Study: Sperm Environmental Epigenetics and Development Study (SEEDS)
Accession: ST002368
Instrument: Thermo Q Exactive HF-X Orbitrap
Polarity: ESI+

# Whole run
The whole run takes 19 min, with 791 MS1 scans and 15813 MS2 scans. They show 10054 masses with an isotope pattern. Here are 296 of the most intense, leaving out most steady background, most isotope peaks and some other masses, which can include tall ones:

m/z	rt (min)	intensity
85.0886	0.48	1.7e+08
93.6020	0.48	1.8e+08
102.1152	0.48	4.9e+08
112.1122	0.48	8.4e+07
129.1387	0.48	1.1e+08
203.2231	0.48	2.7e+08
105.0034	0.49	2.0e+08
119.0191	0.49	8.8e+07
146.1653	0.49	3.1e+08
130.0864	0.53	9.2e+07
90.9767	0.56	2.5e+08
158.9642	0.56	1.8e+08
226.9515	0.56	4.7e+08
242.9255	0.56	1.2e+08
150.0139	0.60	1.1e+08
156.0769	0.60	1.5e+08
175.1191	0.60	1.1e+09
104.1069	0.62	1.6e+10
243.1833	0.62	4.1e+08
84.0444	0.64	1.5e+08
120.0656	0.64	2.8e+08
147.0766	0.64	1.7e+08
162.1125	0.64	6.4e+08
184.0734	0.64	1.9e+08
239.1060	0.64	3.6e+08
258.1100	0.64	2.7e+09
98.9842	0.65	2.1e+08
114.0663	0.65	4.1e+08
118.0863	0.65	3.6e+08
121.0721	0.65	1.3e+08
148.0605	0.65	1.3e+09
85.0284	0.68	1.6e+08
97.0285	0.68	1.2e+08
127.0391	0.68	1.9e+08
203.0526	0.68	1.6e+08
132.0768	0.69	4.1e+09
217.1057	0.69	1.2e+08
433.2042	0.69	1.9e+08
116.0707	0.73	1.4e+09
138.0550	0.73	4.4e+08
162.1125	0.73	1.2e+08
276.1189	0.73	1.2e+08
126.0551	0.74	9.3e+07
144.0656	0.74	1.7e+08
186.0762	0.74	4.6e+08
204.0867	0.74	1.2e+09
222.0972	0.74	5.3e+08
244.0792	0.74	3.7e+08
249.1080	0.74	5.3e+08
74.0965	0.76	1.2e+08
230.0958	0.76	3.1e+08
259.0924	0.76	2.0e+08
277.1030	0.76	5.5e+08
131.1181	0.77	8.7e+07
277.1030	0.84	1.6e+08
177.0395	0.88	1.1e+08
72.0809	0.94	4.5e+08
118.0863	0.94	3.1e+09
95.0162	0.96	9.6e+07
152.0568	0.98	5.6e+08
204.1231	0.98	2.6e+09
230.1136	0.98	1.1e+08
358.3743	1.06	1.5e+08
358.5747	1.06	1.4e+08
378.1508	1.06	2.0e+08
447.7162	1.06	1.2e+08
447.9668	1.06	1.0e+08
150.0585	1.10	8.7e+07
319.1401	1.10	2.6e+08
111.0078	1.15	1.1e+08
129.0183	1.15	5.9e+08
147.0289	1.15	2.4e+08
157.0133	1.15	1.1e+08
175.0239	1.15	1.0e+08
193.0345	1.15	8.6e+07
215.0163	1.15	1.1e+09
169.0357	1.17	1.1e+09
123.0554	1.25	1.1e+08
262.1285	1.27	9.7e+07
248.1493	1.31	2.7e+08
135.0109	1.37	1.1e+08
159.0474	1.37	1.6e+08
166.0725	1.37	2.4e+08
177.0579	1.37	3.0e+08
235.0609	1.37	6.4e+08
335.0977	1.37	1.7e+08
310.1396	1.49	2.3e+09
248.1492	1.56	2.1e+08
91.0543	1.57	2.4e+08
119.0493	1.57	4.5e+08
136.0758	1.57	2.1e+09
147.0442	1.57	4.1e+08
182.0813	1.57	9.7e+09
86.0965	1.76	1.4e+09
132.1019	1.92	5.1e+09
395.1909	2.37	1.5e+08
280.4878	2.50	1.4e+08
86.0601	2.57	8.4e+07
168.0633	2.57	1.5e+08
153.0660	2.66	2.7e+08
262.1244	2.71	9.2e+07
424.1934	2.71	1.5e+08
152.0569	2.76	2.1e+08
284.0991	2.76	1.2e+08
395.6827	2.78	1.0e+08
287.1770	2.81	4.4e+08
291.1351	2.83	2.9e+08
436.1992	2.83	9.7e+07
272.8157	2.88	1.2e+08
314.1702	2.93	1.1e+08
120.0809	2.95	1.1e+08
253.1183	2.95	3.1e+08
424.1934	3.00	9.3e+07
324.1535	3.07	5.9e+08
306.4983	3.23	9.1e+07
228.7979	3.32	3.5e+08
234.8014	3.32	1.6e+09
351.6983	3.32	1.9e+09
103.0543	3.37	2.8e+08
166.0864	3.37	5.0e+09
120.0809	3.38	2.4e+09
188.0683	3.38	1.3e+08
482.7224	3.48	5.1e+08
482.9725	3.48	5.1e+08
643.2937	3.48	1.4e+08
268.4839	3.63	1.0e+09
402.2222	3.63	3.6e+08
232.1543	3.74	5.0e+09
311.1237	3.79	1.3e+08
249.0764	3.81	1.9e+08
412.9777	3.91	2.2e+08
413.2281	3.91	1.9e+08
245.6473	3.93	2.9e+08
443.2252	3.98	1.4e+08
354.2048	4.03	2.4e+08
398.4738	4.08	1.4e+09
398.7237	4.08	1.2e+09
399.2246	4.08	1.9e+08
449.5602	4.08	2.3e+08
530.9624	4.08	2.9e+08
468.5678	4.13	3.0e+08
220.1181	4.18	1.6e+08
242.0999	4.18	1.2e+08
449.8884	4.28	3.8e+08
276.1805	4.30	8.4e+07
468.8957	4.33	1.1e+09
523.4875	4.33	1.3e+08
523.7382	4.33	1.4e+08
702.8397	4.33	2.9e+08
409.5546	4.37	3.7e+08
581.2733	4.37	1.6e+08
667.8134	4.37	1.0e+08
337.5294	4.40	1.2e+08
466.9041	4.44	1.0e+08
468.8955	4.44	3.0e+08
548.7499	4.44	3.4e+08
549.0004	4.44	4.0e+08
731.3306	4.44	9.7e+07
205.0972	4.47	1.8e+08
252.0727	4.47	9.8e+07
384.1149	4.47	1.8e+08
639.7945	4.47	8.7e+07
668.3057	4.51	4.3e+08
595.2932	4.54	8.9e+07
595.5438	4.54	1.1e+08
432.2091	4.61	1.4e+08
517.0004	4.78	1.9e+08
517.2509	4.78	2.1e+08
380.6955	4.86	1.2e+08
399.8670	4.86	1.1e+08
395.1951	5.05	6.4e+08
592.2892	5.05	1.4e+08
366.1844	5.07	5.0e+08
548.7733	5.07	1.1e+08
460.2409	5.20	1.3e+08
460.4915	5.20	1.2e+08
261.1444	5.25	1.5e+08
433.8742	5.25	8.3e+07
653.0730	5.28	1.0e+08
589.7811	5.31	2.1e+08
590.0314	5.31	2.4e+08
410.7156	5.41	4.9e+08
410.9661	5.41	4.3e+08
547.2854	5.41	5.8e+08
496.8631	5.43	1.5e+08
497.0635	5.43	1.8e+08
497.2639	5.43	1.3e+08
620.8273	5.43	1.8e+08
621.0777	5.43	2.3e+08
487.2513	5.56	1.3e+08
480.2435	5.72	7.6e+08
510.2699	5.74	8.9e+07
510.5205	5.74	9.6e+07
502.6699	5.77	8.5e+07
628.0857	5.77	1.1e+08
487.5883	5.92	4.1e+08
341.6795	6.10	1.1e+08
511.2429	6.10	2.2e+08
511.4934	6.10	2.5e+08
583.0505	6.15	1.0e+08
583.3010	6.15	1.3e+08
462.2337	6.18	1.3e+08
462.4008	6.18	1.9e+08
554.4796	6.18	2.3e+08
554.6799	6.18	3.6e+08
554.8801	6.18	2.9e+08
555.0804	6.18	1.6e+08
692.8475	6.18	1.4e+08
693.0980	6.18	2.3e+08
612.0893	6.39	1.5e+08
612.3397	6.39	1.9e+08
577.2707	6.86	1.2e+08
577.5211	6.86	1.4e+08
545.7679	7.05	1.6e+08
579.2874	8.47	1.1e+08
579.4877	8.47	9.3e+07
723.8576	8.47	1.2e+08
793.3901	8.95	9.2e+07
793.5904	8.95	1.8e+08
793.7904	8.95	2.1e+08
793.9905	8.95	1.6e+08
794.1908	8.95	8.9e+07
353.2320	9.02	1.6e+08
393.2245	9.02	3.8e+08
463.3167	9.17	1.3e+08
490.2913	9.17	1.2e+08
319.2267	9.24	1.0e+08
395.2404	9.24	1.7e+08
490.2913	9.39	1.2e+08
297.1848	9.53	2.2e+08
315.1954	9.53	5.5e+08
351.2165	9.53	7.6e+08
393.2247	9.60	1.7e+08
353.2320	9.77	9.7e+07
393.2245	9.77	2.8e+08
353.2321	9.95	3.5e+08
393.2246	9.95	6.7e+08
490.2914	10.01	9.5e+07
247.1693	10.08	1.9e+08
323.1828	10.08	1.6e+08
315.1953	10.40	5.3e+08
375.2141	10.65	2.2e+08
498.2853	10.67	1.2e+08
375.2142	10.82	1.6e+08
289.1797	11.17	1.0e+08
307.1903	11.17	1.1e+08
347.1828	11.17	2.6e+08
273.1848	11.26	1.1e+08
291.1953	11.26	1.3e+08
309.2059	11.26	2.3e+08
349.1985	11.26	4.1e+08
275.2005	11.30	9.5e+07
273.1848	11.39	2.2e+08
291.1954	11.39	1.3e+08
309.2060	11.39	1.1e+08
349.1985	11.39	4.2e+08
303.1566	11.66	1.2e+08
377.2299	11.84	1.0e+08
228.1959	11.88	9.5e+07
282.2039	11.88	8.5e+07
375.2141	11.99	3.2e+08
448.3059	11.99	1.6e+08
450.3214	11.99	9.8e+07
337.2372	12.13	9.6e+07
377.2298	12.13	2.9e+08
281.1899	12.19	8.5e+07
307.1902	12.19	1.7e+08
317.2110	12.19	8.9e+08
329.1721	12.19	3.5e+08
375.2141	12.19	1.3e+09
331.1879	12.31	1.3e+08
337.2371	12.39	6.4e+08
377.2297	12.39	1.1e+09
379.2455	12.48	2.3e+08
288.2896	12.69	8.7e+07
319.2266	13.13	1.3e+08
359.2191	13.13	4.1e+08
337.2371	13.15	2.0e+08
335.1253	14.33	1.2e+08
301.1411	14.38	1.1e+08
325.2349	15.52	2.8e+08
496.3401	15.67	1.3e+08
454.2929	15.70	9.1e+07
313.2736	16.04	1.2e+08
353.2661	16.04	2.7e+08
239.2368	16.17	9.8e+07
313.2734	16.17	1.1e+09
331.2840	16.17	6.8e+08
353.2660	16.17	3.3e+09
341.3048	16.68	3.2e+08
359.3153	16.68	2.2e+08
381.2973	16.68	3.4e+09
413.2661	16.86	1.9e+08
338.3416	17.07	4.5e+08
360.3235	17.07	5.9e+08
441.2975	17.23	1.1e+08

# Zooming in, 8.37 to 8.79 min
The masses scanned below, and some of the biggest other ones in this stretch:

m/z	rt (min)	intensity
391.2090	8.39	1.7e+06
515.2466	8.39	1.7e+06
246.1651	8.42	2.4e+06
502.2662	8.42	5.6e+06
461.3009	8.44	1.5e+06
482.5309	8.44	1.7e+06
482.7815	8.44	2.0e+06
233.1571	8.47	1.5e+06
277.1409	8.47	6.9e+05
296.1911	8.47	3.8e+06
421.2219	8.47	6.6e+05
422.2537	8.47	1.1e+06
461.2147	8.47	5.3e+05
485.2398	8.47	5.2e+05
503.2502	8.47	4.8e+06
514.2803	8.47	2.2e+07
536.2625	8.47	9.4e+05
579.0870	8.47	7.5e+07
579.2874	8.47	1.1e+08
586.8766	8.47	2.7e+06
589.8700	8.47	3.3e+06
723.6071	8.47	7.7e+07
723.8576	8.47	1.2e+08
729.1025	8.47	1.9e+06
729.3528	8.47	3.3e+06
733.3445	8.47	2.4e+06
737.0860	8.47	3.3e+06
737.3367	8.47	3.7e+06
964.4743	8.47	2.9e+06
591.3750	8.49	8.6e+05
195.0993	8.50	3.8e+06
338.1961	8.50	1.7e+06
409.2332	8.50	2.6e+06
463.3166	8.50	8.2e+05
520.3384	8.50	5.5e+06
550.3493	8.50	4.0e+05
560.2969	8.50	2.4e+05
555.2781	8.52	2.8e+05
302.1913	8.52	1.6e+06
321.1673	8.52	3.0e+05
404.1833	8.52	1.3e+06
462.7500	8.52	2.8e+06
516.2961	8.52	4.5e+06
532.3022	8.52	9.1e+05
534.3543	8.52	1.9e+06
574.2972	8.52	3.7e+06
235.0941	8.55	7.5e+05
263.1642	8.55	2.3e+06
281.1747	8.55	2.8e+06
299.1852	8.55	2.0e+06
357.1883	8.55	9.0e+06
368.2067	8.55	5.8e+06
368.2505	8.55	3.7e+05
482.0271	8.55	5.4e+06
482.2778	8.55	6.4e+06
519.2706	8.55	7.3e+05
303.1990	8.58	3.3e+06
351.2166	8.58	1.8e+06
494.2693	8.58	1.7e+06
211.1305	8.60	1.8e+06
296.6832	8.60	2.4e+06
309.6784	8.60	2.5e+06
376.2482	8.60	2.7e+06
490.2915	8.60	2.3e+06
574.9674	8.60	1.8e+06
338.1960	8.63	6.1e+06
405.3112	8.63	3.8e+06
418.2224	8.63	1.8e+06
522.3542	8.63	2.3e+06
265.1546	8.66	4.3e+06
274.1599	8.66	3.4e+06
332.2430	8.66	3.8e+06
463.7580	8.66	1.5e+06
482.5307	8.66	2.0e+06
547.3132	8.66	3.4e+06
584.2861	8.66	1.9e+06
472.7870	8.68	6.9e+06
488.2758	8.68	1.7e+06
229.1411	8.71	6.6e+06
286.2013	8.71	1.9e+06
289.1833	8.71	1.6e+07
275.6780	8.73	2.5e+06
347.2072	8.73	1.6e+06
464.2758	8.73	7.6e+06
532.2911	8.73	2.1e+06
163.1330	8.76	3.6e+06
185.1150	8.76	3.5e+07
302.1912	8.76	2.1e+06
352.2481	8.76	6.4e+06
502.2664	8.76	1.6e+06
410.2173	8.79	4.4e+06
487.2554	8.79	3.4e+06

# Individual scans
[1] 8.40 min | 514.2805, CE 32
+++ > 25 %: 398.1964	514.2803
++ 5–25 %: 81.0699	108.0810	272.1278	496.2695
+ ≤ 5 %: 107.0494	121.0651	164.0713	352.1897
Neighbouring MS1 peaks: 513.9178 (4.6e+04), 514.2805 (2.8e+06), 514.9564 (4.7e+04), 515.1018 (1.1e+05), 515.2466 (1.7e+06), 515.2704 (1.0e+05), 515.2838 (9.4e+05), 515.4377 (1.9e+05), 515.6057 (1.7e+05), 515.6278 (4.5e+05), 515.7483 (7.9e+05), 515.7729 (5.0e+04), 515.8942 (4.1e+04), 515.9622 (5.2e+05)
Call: Assigned ions: 398.1964 C23H28NO5+, 108.0810 C7H10N+, 81.0699 C6H9+. Tentative composition C29H40NO7+.

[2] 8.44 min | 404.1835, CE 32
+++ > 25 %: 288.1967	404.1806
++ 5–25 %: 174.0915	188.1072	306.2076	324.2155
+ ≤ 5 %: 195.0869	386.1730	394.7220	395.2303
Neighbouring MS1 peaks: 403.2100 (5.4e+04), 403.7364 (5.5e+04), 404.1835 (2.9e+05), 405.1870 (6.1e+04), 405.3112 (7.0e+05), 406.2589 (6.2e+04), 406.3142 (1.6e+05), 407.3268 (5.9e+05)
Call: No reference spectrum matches. No confident formula. Precursor loses H3PO4 to 306.2076.

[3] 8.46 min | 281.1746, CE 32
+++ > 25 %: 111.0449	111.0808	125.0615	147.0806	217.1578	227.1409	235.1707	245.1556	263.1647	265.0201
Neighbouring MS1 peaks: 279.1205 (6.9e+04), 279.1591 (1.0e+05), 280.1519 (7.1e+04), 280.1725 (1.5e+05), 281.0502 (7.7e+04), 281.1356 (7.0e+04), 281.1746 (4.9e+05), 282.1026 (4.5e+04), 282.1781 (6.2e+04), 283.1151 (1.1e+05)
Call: Assigned product ions: 263.1647 C16H23O3+, 111.0808 C7H11O+. The ion is C16H25O4+.

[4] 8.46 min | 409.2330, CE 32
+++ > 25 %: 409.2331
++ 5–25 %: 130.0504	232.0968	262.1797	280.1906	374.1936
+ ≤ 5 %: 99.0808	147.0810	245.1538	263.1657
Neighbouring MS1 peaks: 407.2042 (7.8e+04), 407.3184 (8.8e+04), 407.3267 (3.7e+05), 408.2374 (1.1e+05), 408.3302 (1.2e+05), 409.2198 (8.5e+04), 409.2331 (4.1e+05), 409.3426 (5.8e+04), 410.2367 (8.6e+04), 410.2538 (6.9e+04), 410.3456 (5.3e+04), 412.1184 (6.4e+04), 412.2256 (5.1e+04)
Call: Fragments: 280.1906 C16H26NO3+, 262.1797 C16H24NO2+, 232.0968 C13H14NO3+, 130.0504 C5H8NO3+. The ion is C21H33N2O6+.

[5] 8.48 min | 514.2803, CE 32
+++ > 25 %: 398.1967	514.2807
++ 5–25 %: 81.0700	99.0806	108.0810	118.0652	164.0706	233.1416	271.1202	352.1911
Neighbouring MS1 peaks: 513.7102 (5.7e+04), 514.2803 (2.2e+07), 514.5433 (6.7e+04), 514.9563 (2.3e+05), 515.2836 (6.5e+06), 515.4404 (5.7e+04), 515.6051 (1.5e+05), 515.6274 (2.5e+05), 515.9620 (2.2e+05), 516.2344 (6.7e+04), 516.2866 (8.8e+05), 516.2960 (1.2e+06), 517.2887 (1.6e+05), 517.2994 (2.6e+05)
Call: Assigned product ions: 398.1967 C23H28NO5+, 108.0810 C7H10N+, 81.0700 C6H9+. Tentative composition C29H40NO7+.

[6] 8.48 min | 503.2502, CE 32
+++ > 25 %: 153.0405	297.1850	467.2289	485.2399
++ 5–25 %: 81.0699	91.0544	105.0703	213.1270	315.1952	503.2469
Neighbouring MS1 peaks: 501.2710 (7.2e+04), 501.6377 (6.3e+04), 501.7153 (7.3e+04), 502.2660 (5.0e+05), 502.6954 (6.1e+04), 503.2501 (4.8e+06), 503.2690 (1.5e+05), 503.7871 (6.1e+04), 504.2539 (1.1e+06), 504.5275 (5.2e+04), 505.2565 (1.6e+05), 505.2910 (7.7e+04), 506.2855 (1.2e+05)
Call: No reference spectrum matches. Tentative formulas, best first: C25H35N4O7+ 0.54. Top candidate: [M+H]+ of C25H34N4O7. Under C25H35N4O7+: assigned product ions: 485.2399 C25H33N4O6+, 467.2289 C25H31N4O5+, 315.1952 C20H27O3+, 297.1850 C20H25O2+, 213.1270 C15H17O+, 81.0699 C6H9+. Precursor loses H2O to 485.2399, 2 H2O to 467.2289.

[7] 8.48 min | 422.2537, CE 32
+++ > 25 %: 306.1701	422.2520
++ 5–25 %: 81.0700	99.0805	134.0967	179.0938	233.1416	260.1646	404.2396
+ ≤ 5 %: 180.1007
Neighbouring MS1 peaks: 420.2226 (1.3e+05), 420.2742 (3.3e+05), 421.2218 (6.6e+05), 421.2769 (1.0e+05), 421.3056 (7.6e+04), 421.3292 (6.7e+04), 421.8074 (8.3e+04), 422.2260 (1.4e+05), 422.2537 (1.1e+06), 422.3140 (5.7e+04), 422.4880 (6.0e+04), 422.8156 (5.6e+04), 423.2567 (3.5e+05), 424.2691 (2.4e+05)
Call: Fragment formulas: 306.1701 C17H24NO4+, 260.1646 C16H22NO2+, 134.0967 C9H12N+, 81.0700 C6H9+. Tentative composition C23H36NO6+.

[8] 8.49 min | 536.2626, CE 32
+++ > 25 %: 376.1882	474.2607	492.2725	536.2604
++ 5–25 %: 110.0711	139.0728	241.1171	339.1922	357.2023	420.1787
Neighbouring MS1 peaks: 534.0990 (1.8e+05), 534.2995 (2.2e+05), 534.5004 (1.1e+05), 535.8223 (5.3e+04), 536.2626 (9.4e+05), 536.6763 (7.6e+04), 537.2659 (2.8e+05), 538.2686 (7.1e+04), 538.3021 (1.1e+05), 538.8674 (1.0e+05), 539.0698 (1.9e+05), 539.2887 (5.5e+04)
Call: Tentative composition C29H39NNaO7+. Another ion of the same compound would help confirm this.

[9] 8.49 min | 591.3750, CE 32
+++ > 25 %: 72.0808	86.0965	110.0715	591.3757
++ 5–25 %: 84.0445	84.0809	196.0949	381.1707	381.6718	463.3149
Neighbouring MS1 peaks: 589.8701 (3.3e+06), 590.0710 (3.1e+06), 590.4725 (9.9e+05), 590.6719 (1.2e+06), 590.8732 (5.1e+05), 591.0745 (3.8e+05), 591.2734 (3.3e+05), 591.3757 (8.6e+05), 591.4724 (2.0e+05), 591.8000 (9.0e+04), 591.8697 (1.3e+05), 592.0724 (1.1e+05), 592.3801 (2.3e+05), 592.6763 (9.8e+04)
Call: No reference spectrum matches. Tentative formulas, best first: C31H51N4O7+ 0.54. Top candidate: [M+H]+ of C31H50N4O7. Under C31H51N4O7+: assigned ions: 110.0715 C5H8N3+, 86.0965 C5H12N+, 84.0445 C4H6NO+, 72.0808 C4H10N+. The spectrum may be mixed.

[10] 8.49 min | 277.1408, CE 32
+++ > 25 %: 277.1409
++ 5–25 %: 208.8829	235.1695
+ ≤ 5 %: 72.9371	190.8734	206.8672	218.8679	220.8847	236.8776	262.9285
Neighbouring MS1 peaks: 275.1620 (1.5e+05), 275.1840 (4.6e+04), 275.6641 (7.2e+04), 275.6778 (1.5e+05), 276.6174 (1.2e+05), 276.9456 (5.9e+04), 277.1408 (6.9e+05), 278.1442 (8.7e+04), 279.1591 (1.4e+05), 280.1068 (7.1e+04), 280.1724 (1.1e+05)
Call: Reads as inorganic or metal-containing ion. This scan alone may not settle the call.

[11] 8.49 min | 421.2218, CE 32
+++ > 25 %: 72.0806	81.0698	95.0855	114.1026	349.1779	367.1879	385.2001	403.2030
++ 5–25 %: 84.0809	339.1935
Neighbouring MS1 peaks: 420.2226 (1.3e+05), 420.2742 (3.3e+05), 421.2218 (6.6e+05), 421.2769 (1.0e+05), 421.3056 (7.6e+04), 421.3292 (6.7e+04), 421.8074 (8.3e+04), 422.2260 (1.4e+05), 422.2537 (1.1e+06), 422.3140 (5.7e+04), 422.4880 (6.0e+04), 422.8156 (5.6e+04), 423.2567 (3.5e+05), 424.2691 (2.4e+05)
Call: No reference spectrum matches. No confident formula. Precursor loses 2 H2O to 385.2001. Fragments with one fitting formula: 114.1026 C5H12N3+, 95.0855 C7H11+, 84.0809 C5H10N+, 81.0698 C6H9+, 72.0806 C4H10N+. Commonly read as 84.0809 (lysine or pipecolate immonium), though other structures fit.

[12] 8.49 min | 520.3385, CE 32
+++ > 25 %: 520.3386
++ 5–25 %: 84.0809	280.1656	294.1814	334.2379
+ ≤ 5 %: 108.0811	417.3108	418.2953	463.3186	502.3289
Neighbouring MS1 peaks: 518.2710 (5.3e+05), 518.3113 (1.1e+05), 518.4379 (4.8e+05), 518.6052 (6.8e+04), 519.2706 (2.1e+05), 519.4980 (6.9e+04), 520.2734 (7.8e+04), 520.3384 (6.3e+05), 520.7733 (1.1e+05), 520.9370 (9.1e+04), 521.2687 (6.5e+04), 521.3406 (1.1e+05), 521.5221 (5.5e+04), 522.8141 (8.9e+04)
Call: Tentative composition C28H46N3O6+. Another ion of the same compound would help confirm this.

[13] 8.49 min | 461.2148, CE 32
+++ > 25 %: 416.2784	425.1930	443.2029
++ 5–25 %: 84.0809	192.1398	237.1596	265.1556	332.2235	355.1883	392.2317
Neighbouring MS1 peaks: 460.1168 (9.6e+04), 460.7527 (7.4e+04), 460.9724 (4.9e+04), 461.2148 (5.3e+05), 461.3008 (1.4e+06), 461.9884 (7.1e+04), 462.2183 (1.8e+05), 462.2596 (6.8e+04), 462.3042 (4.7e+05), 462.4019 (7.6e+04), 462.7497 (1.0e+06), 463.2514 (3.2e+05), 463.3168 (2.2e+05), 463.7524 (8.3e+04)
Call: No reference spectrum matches. No confident formula. Precursor loses 2 H2O to 425.1930. Fragments with one fitting formula: 84.0809 C5H10N+. Commonly read as 84.0809 (lysine or pipecolate immonium), though other structures fit. The spectrum may be mixed.

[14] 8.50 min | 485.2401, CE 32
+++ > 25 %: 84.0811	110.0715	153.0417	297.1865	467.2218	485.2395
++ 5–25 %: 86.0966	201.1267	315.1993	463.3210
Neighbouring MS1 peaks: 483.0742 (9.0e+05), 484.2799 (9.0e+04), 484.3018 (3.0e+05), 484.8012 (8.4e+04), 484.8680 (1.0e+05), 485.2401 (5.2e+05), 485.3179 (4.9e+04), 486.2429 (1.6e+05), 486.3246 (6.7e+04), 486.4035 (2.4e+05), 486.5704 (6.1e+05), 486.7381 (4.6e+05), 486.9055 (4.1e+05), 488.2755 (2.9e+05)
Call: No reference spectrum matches. No confident formula. Fragments with one fitting formula: 110.0715 C5H8N3+, 86.0966 C5H12N+, 84.0811 C5H10N+. Commonly read as 110.0715 (histidine immonium), 86.0966 (leucine or isoleucine immonium), 84.0811 (lysine or pipecolate immonium), though other structures fit.

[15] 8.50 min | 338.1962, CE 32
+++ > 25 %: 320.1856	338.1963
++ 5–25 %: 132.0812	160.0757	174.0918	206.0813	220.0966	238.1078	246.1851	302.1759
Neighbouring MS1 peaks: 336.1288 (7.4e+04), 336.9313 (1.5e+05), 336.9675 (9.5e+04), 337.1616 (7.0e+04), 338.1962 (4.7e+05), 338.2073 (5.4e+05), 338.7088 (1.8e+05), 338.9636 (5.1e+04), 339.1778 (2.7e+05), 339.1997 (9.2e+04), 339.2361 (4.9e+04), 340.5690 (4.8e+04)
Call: Assigned product ions: 320.1856 C18H26NO4+, 246.1851 C16H24NO+, 238.1078 C12H16NO4+, 220.0966 C12H14NO3+. The ion is C18H28NO5+.

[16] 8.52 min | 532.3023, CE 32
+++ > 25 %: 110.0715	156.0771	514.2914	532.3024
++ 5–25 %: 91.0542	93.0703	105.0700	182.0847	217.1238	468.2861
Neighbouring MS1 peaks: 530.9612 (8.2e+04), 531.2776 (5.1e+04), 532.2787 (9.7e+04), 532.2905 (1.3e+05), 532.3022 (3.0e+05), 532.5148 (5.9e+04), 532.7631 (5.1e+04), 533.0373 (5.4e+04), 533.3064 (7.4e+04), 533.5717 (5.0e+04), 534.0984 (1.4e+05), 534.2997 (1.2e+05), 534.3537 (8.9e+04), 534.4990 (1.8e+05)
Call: Fragment formulas: 514.2914 C28H40N3O6+, 468.2861 C27H38N3O4+, 156.0771 C6H10N3O2+, 110.0715 C5H8N3+. Likely formula C28H41N3O7 ([M+H]+, ion C28H42N3O7+).
Structure candidates for C28H41N3O7 [M+H]+, most likely first: CCC=CCC(O)C=CC1OC(C(O)CC=CCC=CCCC(=O)NC(Cc2cnc[nH]2)C(=O)O)CC1O (in silico) (0.13); something else (0.87)

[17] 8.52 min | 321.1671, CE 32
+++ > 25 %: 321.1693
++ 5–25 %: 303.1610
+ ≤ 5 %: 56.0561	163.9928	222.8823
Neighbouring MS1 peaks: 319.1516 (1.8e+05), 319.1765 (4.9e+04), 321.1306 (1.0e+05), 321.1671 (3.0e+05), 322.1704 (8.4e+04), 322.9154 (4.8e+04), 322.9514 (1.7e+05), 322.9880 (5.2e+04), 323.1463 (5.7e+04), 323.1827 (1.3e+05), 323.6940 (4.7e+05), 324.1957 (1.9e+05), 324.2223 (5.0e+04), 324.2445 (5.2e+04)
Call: The ion is C16H26NaO5+. Another ion of the same compound would help confirm this.

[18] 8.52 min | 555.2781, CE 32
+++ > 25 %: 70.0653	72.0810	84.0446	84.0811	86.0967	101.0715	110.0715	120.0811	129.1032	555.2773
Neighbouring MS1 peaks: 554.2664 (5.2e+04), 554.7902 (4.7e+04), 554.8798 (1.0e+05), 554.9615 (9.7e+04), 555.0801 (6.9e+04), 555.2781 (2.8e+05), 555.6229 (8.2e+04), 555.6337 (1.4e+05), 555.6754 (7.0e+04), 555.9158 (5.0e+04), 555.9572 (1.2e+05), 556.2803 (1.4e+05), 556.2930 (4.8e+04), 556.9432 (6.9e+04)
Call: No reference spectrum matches. No confident formula. Fragments with one fitting formula: 120.0811 C8H10N+, 110.0715 C5H8N3+, 84.0811 C5H10N+, 84.0446 C4H6NO+, 72.0810 C4H10N+. Commonly read as 120.0811 (phenylalanine immonium), 110.0715 (histidine immonium), 84.0811 (lysine or pipecolate immonium), though other structures fit. The spectrum may be mixed.

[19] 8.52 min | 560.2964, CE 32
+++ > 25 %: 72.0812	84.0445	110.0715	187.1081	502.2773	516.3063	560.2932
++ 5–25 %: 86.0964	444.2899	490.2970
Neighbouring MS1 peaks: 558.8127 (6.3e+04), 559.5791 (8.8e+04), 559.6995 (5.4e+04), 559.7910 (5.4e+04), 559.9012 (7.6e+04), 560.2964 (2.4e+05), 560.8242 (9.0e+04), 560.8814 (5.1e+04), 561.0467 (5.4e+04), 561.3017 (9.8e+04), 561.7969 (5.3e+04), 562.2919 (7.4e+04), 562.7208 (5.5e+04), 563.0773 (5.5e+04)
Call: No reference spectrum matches. No confident formula. Precursor loses CO2 to 516.3063. Fragments with one fitting formula: 110.0715 C5H8N3+, 86.0964 C5H12N+, 84.0445 C4H6NO+, 72.0812 C4H10N+. Commonly read as 110.0715 (histidine immonium), 86.0964 (leucine or isoleucine immonium), 84.0445 (glutamate or glutamine fragment), though other structures fit. The spectrum may be mixed.

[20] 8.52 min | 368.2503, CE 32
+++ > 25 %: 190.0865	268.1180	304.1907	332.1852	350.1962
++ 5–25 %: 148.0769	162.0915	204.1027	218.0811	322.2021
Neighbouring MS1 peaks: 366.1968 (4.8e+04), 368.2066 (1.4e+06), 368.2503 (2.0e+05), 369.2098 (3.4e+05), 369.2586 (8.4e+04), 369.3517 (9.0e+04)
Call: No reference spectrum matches. No confident formula. The spectrum may be mixed.

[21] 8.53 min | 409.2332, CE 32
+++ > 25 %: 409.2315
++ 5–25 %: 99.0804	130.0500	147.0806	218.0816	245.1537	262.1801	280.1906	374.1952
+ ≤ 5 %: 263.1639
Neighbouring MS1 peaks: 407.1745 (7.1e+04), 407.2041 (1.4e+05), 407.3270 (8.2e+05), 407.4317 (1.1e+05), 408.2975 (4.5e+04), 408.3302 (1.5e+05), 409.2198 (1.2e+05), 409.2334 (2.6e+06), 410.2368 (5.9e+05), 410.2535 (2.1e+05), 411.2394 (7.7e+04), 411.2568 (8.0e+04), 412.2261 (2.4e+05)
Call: The ion is C21H33N2O6+.

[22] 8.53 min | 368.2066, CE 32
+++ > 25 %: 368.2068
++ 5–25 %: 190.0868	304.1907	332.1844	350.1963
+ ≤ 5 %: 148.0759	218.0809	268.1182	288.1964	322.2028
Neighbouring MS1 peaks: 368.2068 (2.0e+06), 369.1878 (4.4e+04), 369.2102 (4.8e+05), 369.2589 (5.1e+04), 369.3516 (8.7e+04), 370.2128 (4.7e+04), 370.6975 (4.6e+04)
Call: Peaks explained: 350.1963 C19H28NO5+, 304.1907 C18H26NO3+, 190.0868 C11H12NO2+. The ion is C19H30NO6+.

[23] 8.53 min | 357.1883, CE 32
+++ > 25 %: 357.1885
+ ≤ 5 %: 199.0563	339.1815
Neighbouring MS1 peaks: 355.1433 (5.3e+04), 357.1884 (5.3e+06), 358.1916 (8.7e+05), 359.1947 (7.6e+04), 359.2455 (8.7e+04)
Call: Tentative composition C16H30NaO7+. This scan alone may not settle the call.

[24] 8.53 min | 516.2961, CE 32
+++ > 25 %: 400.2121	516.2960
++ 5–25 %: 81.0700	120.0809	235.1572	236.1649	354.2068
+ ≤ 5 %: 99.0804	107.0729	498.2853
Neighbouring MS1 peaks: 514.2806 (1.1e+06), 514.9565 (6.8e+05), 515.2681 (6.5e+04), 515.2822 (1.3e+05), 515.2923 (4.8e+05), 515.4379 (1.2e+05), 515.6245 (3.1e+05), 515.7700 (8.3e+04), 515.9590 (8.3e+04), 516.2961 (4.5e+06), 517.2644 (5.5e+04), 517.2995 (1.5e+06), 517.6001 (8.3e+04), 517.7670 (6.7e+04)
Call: Fragments: 400.2121 C23H30NO5+, 354.2068 C22H28NO3+. Likely formula C29H41NO7 ([M+H]+, ion C29H42NO7+).

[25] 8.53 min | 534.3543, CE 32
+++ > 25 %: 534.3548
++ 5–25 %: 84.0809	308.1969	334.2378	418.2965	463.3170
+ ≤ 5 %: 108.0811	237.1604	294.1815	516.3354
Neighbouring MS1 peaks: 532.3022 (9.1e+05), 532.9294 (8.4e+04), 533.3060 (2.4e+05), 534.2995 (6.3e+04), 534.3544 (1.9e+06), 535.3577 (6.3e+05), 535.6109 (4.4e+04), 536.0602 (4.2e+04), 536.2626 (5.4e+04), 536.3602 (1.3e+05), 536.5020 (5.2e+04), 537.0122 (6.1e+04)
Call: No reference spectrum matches. Tentative formulas, best first: C29H48N3O6+ 0.68. Top candidate: [M+H]+ of C29H47N3O6. Under C29H48N3O6+: peaks explained: 463.3170 C26H43N2O5+, 334.2378 C20H32NO3+, 308.1969 C16H26N3O3+, 84.0809 C5H10N+.

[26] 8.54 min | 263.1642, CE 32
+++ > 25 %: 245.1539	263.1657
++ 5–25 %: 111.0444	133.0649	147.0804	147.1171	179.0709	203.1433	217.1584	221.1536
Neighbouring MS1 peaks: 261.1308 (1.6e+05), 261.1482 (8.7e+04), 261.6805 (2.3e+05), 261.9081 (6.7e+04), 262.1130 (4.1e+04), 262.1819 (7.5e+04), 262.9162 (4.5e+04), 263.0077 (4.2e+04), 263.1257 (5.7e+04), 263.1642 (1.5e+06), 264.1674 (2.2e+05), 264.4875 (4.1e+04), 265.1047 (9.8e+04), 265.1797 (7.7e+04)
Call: Fragments: 245.1539 C16H21O2+, 217.1584 C15H21O+, 203.1433 C14H19O+, 147.1171 C11H15+, 147.0804 C10H11O+, 111.0444 C6H7O2+. The ion is C16H23O3+.

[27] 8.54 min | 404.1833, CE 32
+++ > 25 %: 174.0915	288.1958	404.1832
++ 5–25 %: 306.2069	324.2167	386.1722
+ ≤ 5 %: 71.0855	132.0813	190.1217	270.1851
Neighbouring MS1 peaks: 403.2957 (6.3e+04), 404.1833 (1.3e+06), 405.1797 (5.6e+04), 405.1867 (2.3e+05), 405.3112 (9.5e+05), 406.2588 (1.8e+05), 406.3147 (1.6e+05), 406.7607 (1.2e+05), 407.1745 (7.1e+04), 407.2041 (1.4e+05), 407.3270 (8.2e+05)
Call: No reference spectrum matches. Tentative formulas, best first: C19H31ClNO6+ 0.15. Precursor loses H2O to 386.1722, HPO3 to 324.2167, H3PO4 to 306.2069. Fragments with one fitting formula: 132.0813 C9H10N+, 71.0855 C5H11+.

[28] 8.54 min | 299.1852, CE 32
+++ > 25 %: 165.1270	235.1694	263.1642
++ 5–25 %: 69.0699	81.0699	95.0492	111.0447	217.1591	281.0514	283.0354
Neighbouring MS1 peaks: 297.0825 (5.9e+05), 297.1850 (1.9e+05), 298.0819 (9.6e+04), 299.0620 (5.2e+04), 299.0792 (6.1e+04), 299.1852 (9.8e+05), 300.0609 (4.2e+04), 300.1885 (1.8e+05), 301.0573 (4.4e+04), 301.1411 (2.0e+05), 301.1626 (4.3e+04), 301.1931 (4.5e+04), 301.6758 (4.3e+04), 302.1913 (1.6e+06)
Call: Fragment formulas: 263.1642 C16H23O3+, 235.1694 C15H23O2+, 217.1591 C15H21O+, 165.1270 C11H17O+, 111.0447 C6H7O2+, 81.0699 C6H9+. The ion is C16H27O5+.

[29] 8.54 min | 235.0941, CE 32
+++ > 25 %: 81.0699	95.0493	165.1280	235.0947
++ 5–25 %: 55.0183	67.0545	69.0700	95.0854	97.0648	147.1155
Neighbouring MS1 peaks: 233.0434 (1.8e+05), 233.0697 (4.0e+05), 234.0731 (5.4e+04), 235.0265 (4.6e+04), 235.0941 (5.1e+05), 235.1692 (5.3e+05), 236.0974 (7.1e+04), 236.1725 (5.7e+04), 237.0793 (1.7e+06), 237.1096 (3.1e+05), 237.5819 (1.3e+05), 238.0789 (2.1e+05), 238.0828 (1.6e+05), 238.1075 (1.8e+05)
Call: Tentative composition C11H16NaO4+. The call may need more than this one scan. The spectrum may be mixed.

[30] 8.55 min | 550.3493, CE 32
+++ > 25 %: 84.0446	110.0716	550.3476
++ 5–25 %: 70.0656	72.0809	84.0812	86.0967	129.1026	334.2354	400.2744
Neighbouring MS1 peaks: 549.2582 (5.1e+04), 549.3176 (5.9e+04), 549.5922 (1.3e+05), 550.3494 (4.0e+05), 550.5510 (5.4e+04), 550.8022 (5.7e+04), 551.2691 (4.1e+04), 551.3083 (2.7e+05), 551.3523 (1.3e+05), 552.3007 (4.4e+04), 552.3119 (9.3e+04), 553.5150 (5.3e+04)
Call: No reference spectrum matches. No confident formula. Fragments with one fitting formula: 110.0716 C5H8N3+, 86.0967 C5H12N+, 84.0812 C5H10N+, 84.0446 C4H6NO+, 70.0656 C4H8N+. Commonly read as 110.0716 (histidine immonium), 86.0967 (leucine or isoleucine immonium), 84.0812 (lysine or pipecolate immonium), though other structures fit.

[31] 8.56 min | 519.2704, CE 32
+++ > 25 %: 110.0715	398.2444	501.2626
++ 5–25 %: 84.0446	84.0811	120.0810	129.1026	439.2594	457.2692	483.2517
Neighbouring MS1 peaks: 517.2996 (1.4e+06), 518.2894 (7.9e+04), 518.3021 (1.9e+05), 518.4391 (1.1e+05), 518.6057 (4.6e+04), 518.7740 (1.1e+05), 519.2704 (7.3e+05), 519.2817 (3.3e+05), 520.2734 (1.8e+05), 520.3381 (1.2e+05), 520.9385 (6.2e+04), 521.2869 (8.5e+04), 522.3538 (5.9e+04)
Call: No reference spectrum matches. No confident formula. Fragments with one fitting formula: 129.1026 C6H13N2O+, 120.0810 C8H10N+, 110.0715 C5H8N3+, 84.0811 C5H10N+, 84.0446 C4H6NO+. Commonly read as 120.0810 (phenylalanine immonium), 110.0715 (histidine immonium), though other structures fit.

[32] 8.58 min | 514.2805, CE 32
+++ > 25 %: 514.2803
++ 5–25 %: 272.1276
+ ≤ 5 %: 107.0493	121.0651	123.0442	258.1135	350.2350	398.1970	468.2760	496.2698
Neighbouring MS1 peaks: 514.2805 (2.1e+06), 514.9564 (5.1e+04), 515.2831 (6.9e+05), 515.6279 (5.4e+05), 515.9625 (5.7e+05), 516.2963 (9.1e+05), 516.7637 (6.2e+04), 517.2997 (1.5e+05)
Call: Peaks explained: 496.2698 C29H38NO6+, 468.2760 C28H38NO5+, 272.1276 C16H18NO3+, 107.0493 C7H7O+. The ion is C29H40NO7+.

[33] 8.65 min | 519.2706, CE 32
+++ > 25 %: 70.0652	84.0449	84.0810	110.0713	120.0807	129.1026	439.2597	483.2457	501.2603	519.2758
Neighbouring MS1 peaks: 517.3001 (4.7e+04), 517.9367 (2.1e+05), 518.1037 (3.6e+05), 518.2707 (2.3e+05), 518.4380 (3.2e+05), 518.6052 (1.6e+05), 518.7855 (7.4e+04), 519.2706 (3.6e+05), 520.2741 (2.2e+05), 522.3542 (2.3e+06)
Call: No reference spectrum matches. No confident formula. Precursor loses H2O to 501.2603. Fragments with one fitting formula: 129.1026 C6H13N2O+, 120.0807 C8H10N+, 110.0713 C5H8N3+, 84.0810 C5H10N+, 70.0652 C4H8N+. Commonly read as 120.0807 (phenylalanine immonium), 110.0713 (histidine immonium), 84.0810 (lysine or pipecolate immonium), though other structures fit.

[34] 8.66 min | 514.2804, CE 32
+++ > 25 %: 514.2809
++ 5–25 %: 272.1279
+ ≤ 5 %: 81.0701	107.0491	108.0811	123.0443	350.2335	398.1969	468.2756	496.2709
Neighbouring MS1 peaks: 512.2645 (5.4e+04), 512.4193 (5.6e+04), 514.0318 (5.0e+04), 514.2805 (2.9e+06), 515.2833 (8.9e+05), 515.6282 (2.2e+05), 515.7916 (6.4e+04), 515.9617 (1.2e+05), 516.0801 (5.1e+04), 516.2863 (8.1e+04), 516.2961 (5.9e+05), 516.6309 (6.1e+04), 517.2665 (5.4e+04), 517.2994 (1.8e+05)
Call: Peaks explained: 496.2709 C29H38NO6+, 398.1969 C23H28NO5+, 272.1279 C16H18NO3+. The ion is C29H40NO7+.

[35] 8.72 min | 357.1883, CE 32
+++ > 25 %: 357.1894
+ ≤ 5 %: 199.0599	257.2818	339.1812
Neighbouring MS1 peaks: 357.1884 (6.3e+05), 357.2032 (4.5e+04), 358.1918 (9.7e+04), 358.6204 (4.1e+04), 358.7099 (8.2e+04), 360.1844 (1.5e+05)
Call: Tentative composition C16H30NaO7+. Another ion of the same compound would help confirm this.

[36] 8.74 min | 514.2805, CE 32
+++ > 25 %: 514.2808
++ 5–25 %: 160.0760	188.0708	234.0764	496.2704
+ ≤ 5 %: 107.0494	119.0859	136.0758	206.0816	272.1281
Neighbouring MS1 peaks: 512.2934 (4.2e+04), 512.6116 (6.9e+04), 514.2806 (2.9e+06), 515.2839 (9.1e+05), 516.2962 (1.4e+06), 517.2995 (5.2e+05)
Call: Peaks explained: 496.2704 C29H38NO6+, 234.0764 C12H12NO4+, 188.0708 C11H10NO2+. Tentative composition C29H40NO7+.

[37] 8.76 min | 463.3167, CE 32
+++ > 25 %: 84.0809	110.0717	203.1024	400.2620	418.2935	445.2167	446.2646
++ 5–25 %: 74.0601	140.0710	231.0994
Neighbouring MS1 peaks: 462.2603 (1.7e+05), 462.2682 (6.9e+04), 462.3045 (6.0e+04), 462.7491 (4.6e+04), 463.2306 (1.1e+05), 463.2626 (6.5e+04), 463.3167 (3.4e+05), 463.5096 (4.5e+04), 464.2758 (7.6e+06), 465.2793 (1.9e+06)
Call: Tentative composition C26H43N2O5+. This scan alone may not settle the call.

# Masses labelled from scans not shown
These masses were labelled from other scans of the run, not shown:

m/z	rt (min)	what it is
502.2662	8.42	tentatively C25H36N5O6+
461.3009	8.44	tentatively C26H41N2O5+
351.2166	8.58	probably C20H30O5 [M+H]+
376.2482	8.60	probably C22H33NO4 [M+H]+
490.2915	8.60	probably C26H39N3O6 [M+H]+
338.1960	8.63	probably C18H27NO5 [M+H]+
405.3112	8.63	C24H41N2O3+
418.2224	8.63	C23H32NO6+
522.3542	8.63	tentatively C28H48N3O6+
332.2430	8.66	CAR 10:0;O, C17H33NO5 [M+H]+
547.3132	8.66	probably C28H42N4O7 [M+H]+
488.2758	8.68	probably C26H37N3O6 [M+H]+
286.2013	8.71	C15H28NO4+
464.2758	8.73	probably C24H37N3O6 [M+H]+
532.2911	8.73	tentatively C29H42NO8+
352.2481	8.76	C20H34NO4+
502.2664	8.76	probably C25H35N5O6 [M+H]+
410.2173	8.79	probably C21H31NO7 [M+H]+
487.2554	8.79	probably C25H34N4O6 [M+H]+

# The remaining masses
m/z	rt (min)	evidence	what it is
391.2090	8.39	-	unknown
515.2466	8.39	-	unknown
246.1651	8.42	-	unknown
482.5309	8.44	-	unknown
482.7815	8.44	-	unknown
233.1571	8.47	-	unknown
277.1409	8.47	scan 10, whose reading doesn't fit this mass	unknown
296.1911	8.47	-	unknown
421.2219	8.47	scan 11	unknown
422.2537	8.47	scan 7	tentatively C23H36NO6+
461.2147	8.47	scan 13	unknown
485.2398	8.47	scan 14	unknown
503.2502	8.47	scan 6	unknown
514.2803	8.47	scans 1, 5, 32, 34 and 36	tentatively C29H40NO7+
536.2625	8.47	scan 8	tentatively C29H39NNaO7+
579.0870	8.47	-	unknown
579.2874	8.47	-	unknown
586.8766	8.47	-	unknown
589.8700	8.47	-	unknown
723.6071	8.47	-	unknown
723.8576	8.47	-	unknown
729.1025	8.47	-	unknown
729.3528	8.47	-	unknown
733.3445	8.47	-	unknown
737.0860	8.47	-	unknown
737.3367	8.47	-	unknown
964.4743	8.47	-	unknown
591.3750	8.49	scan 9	unknown
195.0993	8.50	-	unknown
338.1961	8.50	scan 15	C18H28NO5+
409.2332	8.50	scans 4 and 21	C21H33N2O6+
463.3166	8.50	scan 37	tentatively C26H43N2O5+
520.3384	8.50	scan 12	tentatively C28H46N3O6+
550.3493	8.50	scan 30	unknown
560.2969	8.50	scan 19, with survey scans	probably an isotope peak of 559.7908
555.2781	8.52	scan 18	unknown
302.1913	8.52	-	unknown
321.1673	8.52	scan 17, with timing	probably [M+Na]+ of the molecule that gives 299.1852 (C16H26O5)
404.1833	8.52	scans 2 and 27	unknown
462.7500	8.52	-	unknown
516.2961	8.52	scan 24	probably C29H41NO7 [M+H]+
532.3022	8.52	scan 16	probably C28H41N3O7 [M+H]+
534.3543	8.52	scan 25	unknown
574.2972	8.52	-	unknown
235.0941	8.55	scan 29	tentatively C11H16NaO4+ (the spectrum may be mixed)
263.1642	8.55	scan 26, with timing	probably [M+H-2H2O]+ of the molecule that gives 299.1852 (C16H26O5)
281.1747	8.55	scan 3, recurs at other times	probably C16H25O4+ (perhaps background, or a peak's tail)
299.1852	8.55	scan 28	C16H27O5+, which with 321.1673 and 263.1642 fits [M+H]+ of C16H26O5
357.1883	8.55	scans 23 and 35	tentatively C16H30NaO7+
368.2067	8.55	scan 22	C19H30NO6+
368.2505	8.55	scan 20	unknown
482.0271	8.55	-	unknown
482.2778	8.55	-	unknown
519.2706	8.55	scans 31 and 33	unknown
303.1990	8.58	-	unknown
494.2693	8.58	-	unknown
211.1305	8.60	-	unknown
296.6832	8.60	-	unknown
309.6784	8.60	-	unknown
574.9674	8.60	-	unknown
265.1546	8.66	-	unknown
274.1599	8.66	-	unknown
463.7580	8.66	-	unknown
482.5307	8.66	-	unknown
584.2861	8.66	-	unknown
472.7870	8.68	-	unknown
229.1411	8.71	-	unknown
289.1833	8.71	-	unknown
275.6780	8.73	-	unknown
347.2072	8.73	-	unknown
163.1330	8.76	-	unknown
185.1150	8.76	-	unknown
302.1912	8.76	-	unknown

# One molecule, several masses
- At 8.55 min, 3 masses probably come from one molecule, C16H26O5: 299.1852 [M+H]+, 321.1673 [M+Na]+ and 263.1642 [M+H-2H2O]+.